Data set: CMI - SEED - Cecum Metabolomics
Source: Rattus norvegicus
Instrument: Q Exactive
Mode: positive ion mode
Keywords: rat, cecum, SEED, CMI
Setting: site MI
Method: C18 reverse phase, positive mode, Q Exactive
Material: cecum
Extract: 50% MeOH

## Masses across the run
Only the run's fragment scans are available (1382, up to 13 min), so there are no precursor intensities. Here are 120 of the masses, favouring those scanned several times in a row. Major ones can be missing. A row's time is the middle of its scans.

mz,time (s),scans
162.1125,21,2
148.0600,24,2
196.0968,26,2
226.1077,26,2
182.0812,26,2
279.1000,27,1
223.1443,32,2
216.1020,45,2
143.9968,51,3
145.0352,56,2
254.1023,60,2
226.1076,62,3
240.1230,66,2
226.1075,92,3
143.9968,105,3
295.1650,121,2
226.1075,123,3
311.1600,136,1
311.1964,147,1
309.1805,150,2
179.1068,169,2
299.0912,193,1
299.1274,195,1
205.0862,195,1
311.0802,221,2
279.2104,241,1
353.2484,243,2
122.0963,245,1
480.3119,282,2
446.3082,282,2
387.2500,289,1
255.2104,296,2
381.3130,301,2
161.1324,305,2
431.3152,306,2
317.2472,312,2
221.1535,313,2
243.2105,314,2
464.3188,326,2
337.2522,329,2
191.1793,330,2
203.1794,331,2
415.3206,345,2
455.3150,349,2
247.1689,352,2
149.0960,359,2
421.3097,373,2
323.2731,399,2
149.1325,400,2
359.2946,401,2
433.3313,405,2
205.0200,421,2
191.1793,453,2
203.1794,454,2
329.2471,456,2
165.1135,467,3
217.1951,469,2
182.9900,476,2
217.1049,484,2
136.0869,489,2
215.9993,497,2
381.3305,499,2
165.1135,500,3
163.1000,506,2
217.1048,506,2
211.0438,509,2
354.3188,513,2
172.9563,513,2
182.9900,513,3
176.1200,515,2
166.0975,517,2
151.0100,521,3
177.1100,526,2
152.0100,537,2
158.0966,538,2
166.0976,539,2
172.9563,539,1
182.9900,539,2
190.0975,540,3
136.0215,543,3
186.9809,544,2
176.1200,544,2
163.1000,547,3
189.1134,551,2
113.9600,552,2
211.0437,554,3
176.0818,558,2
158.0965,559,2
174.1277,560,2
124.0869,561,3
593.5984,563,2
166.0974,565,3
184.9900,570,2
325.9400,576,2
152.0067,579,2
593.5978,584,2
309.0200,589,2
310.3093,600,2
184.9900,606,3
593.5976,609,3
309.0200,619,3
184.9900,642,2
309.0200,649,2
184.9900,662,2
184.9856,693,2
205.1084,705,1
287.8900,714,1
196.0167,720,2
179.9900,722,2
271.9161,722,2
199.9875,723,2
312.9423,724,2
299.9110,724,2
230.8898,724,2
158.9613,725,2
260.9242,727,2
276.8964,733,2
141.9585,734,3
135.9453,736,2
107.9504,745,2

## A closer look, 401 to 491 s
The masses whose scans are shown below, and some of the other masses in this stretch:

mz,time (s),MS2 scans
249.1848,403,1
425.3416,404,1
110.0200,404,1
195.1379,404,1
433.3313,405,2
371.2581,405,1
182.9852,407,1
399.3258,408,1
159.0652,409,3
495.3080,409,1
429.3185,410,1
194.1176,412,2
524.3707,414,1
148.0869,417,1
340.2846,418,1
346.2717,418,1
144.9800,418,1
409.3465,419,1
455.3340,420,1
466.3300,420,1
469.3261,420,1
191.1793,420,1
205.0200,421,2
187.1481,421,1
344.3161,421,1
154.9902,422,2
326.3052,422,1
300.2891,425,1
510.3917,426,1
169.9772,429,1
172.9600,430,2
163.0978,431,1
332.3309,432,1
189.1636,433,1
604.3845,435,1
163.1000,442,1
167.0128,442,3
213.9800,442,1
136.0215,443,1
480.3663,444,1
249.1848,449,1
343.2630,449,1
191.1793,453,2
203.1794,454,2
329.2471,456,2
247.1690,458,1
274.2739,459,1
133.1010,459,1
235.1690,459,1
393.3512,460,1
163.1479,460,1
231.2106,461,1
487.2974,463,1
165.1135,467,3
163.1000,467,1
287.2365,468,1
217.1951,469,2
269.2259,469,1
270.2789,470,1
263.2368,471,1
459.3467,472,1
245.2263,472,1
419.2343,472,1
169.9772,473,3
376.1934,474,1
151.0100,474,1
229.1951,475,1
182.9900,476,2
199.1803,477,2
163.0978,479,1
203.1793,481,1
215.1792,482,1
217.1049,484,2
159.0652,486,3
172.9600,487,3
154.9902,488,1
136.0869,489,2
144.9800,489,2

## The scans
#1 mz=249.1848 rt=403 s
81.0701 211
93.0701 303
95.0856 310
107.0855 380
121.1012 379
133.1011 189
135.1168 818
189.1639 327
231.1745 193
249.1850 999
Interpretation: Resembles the [M+H-H2O]+ spectrum of FA 18:3;O (m/z 277.2162); the precursor differs by -C2H4. 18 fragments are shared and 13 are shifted. That gives C16H25O2+. The formula is firmer than the structure.
Peak assignments:
- 249.1850 = C16H25O2+ precursor
- 231.1745 = C16H23O+ (H2O lost)
- 189.1639 = C14H21+ (C2H4O2 lost)
- 135.1168 = C10H15+
- 133.1011 = C10H13+
- 121.1012 = C9H13+
- 107.0855 = C8H11+
- 95.0856 = C7H11+
- 93.0701 = C7H9+
- 81.0701 = C6H9+

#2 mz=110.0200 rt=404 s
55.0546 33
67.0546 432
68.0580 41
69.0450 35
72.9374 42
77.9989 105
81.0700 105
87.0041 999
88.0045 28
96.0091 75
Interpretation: No confident formula. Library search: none.

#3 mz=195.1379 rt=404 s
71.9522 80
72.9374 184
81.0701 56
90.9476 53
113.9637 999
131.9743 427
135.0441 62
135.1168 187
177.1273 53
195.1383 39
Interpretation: C12H19O2+; most likely C12H18O2 as [M+H]+. No structure assigned. Much of the strong signal is not assigned to this ion.

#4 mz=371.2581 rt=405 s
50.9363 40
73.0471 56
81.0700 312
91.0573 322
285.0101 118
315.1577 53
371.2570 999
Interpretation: Best ion formula, uncertain: C24H35O3+. This scan alone may not settle the call.

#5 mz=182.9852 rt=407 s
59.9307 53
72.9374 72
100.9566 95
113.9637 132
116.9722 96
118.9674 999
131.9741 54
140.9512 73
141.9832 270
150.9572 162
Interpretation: Likely inorganic or metal-containing ion.

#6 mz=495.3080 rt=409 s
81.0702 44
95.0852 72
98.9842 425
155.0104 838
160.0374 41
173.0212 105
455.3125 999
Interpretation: Tentatively the lipid LPG O-18:2 (C24H47O8P, [M+H]+).
Peak assignments:
- 173.0212 = C3H10O6P+
- 155.0104 = C3H8O5P+
- 98.9842 = H4O4P+
- 95.0852 = C7H11+
- 81.0702 = C6H9+

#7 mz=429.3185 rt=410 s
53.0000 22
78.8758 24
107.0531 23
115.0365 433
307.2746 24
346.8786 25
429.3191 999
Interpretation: Best ion formula, uncertain: C22H46NaO6+.
Peak assignments:
- 429.3191 = C22H46NaO6+ precursor
- 115.0365 = C3H8NaO3+
- 53.0000 = CH2NaO+

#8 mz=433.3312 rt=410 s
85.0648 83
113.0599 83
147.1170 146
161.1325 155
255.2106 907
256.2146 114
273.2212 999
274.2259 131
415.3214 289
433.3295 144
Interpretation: [M+H]+ of C27H44O4; a weak lead is Barbourgenin, CC1C2C(CC3C4CCC5CC(O)CCC5(C)C4CCC32C)OC12CCC(CO)CO2 or something close to it.
Peak assignments:
- 433.3295 = C27H45O4+ precursor
- 415.3214 = C27H43O3+ (H2O lost)
- 273.2212 = C19H29O+
- 255.2106 = C19H27+
- 161.1325 = C12H17+
- 147.1170 = C11H15+
- 113.0599 = C6H9O2+
- 85.0648 = C5H9O+

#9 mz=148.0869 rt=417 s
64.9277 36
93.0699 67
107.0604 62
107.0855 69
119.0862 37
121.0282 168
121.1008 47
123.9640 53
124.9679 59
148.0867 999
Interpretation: Best ion formula, uncertain: C8H10N3+.

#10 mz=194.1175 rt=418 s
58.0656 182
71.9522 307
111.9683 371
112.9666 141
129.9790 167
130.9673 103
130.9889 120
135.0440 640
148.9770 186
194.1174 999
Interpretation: C11H16NO2+; most likely C11H16NO2 as [M]+. No structure assigned.

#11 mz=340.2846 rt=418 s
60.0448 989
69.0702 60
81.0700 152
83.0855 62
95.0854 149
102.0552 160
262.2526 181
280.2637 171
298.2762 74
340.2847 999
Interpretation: Tentatively the lipid Cer 20:2;O2 (C20H37NO3, [M+H]+).
Peak assignments:
- 340.2847 = C20H38NO3+ precursor
- 280.2637 = C18H34NO+ (C2H4O2 lost)
- 262.2526 = C18H32N+ (C2H6O3 lost)
- 102.0552 = C4H8NO2+
- 95.0854 = C7H11+
- 83.0855 = C6H11+
- 81.0700 = C6H9+
- 69.0702 = C5H9+
- 60.0448 = C2H6NO+

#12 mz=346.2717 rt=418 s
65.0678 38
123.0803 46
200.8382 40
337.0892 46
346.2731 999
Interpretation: The ion is C20H37NNaO2+. This ion alone may not settle the call.

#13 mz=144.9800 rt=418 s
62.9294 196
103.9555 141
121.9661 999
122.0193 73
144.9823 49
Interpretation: Likely inorganic or metal-containing ion. This scan alone may not settle the call.

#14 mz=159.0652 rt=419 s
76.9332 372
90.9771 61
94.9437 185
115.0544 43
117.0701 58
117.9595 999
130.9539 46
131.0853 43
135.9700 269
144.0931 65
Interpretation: Likely inorganic or metal-containing ion.

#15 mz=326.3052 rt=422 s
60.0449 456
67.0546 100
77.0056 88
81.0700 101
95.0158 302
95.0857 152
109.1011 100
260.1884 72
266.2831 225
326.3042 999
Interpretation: Probably Cer 20:0;O2, C20H41NO3, as [M+H-H2O]+.
Peak assignments:
- 326.3042 = C20H40NO2+ precursor
- 266.2831 = C18H36N+ (C2H4O2 lost)
- 109.1011 = C8H13+
- 95.0857 = C7H11+
- 81.0700 = C6H9+
- 67.0546 = C5H7+
- 60.0449 = C2H6NO+

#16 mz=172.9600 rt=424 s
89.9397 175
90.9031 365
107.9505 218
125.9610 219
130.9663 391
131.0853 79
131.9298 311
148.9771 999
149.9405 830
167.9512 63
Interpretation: Likely inorganic or metal-containing ion.

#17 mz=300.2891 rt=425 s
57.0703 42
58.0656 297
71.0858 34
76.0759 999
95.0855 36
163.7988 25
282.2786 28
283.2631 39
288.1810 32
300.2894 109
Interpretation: [M+H]+ of C18H37NO2; a weak lead is N-(2-hydroxypropyl)pentadecanamide, CCCCCCCCCCCCCCC(=O)NCC(C)O or something close to it. Class: Fatty Acyls.
Peak assignments:
- 300.2894 = C18H38NO2+ precursor
- 76.0759 = C3H10NO+
- 58.0656 = C3H8N+
- 57.0703 = C4H9+

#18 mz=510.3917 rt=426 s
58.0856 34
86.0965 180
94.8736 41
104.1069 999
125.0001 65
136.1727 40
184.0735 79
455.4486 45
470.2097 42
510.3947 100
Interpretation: C26H57NO6P+; most likely C26H56NO6P as [M+H]+. No structure assigned. Class: Glycerophospholipids.
Peak assignments:
- 510.3947 = C26H57NO6P+ precursor
- 184.0735 = C5H15NO4P+
- 125.0001 = C2H6O4P+
- 104.1069 = C5H14NO+
- 86.0965 = C5H12N+

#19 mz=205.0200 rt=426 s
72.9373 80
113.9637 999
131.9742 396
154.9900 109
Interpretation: Likely inorganic or metal-containing ion.

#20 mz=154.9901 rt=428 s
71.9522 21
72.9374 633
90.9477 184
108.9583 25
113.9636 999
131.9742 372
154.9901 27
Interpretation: Likely inorganic or metal-containing ion.

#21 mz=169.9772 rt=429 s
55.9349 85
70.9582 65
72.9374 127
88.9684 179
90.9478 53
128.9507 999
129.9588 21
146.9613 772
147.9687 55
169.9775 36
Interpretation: Likely inorganic or metal-containing ion.

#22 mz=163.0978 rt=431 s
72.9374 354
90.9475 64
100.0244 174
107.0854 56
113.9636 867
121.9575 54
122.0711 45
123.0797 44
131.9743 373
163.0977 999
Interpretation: Best ion formula, uncertain: C8H11N4+. This spectrum alone may not be enough to confirm it. Much of the strong signal is not assigned to this ion.

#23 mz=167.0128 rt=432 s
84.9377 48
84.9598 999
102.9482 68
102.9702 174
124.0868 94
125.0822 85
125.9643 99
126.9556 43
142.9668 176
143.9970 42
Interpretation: Likely inorganic or metal-containing ion.

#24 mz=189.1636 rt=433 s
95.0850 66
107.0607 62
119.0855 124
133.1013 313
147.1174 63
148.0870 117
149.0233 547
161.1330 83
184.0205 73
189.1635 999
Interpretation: The ion is C14H21+. This scan alone may not settle the call.

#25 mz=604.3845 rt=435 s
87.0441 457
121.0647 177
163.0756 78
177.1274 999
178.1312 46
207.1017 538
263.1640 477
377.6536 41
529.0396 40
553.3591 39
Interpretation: Likely Cc1cc(CCC(=O)OCCOCCOCCOC(=O)CCc2cc(C)c(O)c(C(C)(C)C)c2)cc(C(C)(C)C)c1O (C34H50O8, [M+NH4]+). Class: Benzene and substituted derivatives.
Ranked candidates for C34H50O8 [M+NH4]+:
- Cc1cc(CCC(=O)OCCOCCOCCOC(=O)CCc2cc(C)c(O)c(C(C)(C)C)c2)cc(C(C)(C)C)c1O (0.85)
- something else (0.15)
Peak assignments:
- 263.1640 = C16H23O3+
- 207.1017 = C12H15O3+
- 177.1274 = C12H17O+
- 163.0756 = C10H11O2+
- 121.0647 = C8H9O+
- 87.0441 = C4H7O2+

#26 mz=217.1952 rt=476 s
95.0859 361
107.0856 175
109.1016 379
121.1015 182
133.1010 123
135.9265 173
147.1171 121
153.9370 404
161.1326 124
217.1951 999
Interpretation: The ion is C16H25+.
Peak assignments:
- 217.1951 = C16H25+ precursor
- 161.1326 = C12H17+ (C4H8 lost)
- 147.1171 = C11H15+ (C5H10 lost)
- 133.1010 = C10H13+ (C6H12 lost)
- 121.1015 = C9H13+ (C7H12 lost)
- 109.1016 = C8H13+
- 107.0856 = C8H11+
- 95.0859 = C7H11+

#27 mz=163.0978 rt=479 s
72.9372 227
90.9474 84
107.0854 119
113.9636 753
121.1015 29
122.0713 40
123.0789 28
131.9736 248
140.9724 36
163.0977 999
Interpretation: Best ion formula, uncertain: C8H11N4+. This spectrum alone may not be enough to confirm it.

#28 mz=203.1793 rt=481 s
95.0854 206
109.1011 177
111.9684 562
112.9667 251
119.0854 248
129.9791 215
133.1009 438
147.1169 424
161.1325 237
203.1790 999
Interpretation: The ion is C15H23+.
Peak assignments:
- 203.1790 = C15H23+ precursor
- 161.1325 = C12H17+ (C3H6 lost)
- 147.1169 = C11H15+ (C4H8 lost)
- 133.1009 = C10H13+ (C5H10 lost)
- 119.0854 = C9H11+ (C6H12 lost)
- 109.1011 = C8H13+ (C7H10 lost)
- 95.0854 = C7H11+

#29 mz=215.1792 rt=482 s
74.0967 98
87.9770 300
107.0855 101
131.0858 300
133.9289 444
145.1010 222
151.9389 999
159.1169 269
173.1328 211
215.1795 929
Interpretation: The ion is C16H23+. This scan alone may not settle the call.

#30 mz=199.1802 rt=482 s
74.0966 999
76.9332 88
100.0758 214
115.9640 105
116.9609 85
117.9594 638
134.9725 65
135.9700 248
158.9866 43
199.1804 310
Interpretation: C11H23N2O+; most likely C11H22N2O as [M+H]+. No structure assigned. Class: Organic carbonic acids and derivatives.
Ranked candidates for C11H22N2O [M+H]+:
- 3-cyclohexyl-1,1-diethylurea, CCN(CC)C(=O)NC1CCCCC1 (0.49)
- something else (0.51)
Peak assignments:
- 199.1804 = C11H23N2O+ precursor
- 100.0758 = C5H10NO+ (C6H13N lost)
- 74.0966 = C4H12N+

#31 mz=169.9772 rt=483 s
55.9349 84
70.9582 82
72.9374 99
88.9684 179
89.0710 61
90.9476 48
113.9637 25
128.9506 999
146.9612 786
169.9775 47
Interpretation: Likely inorganic or metal-containing ion.

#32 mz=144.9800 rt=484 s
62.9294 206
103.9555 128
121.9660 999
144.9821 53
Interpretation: Likely inorganic or metal-containing ion. This scan alone may not settle the call.

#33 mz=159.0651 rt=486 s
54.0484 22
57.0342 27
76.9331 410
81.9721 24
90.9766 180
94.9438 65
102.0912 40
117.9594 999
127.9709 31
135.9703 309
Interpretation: Likely inorganic or metal-containing ion.

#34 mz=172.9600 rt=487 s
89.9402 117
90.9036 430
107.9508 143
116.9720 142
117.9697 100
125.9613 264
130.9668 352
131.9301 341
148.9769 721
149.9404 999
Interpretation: Likely inorganic or metal-containing ion.

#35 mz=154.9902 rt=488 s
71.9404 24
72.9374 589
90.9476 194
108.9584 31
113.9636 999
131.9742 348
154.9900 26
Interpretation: Likely inorganic or metal-containing ion.

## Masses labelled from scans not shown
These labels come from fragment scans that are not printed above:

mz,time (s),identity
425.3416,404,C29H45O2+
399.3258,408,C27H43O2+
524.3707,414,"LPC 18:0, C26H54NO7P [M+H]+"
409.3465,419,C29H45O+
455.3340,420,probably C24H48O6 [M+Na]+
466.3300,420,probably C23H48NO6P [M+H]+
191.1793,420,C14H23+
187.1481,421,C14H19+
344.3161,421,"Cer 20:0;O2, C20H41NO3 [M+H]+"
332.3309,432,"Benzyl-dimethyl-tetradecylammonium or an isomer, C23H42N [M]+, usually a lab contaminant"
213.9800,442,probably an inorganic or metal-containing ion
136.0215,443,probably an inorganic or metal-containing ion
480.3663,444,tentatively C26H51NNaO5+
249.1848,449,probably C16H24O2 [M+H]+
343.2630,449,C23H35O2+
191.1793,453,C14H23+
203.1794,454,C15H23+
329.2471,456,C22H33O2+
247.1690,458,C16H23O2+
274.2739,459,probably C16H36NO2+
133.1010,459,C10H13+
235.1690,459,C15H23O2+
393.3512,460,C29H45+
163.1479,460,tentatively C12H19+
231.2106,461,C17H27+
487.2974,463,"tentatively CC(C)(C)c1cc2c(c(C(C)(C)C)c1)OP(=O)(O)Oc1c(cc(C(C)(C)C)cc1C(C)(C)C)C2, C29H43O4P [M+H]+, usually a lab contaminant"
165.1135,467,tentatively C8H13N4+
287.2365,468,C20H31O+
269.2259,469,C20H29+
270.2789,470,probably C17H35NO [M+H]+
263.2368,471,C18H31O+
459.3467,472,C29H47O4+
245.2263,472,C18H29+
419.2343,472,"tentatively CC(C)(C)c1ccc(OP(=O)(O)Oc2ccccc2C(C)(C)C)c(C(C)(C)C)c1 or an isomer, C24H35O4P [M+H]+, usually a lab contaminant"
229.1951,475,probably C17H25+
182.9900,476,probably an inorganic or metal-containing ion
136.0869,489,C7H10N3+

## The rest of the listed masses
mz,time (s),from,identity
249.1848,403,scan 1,C16H25O2+
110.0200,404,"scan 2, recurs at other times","no label (perhaps background, or a peak's tail)"
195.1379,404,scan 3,probably C12H18O2 [M+H]+ (the spectrum may be mixed)
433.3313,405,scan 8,"tentatively Barbourgenin or an isomer, C27H44O4 [M+H]+"
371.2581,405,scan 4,tentatively C24H35O3+
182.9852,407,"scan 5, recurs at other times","probably an inorganic or metal-containing ion (perhaps background, or a peak's tail)"
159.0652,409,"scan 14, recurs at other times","probably an inorganic or metal-containing ion (perhaps background, or a peak's tail)"
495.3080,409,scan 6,"tentatively LPG O-18:2, C24H47O8P [M+H]+"
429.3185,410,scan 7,tentatively C22H46NaO6+
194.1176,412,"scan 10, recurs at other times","probably C11H16NO2 [M]+ (perhaps background, or a peak's tail)"
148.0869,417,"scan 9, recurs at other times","tentatively C8H10N3+ (perhaps background, or a peak's tail)"
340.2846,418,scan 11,"tentatively Cer 20:2;O2, C20H37NO3 [M+H]+"
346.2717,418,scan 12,probably C20H37NNaO2+
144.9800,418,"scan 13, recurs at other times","probably an inorganic or metal-containing ion (perhaps background, or a peak's tail)"
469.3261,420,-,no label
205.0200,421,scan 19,probably an inorganic or metal-containing ion
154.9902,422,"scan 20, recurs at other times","probably an inorganic or metal-containing ion (perhaps background, or a peak's tail)"
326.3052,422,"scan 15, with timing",probably [M+H-H2O]+ of the molecule that gives 344.3161 (Cer 20:0;O2)
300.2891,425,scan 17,"tentatively N-(2-hydroxypropyl)pentadecanamide or an isomer, C18H37NO2 [M+H]+"
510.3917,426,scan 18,probably C26H56NO6P [M+H]+
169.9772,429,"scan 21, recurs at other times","probably an inorganic or metal-containing ion (perhaps background, or a peak's tail)"
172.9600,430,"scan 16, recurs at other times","probably an inorganic or metal-containing ion (perhaps background, or a peak's tail)"
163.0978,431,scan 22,tentatively C8H11N4+ (the spectrum may be mixed)
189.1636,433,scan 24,probably C14H21+
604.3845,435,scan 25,"likely Cc1cc(CCC(=O)OCCOCCOCCOC(=O)CCc2cc(C)c(O)c(C(C)(C)C)c2)cc(C(C)(C)C)c1O, C34H50O8 [M+NH4]+, usually a lab contaminant"
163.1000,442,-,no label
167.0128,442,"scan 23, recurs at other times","probably an inorganic or metal-containing ion (perhaps background, or a peak's tail)"
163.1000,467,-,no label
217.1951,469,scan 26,C16H25+
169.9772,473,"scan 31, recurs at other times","probably an inorganic or metal-containing ion (perhaps background, or a peak's tail)"
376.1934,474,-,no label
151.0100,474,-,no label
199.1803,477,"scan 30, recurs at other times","probably C11H22N2O [M+H]+ (perhaps background, or a peak's tail)"
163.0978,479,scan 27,tentatively C8H11N4+
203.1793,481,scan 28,C15H23+
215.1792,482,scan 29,probably C16H23+
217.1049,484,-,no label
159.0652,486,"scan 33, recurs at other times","probably an inorganic or metal-containing ion (perhaps background, or a peak's tail)"
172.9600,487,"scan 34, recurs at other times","probably an inorganic or metal-containing ion (perhaps background, or a peak's tail)"
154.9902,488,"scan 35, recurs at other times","probably an inorganic or metal-containing ion (perhaps background, or a peak's tail)"
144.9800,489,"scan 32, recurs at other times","probably an inorganic or metal-containing ion (perhaps background, or a peak's tail)"

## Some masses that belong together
- At 421 s, 2 masses probably come from one molecule, Cer 20:0;O2 (C20H41NO3): 344.3161 [M+H]+ and 326.3052 [M+H-H2O]+.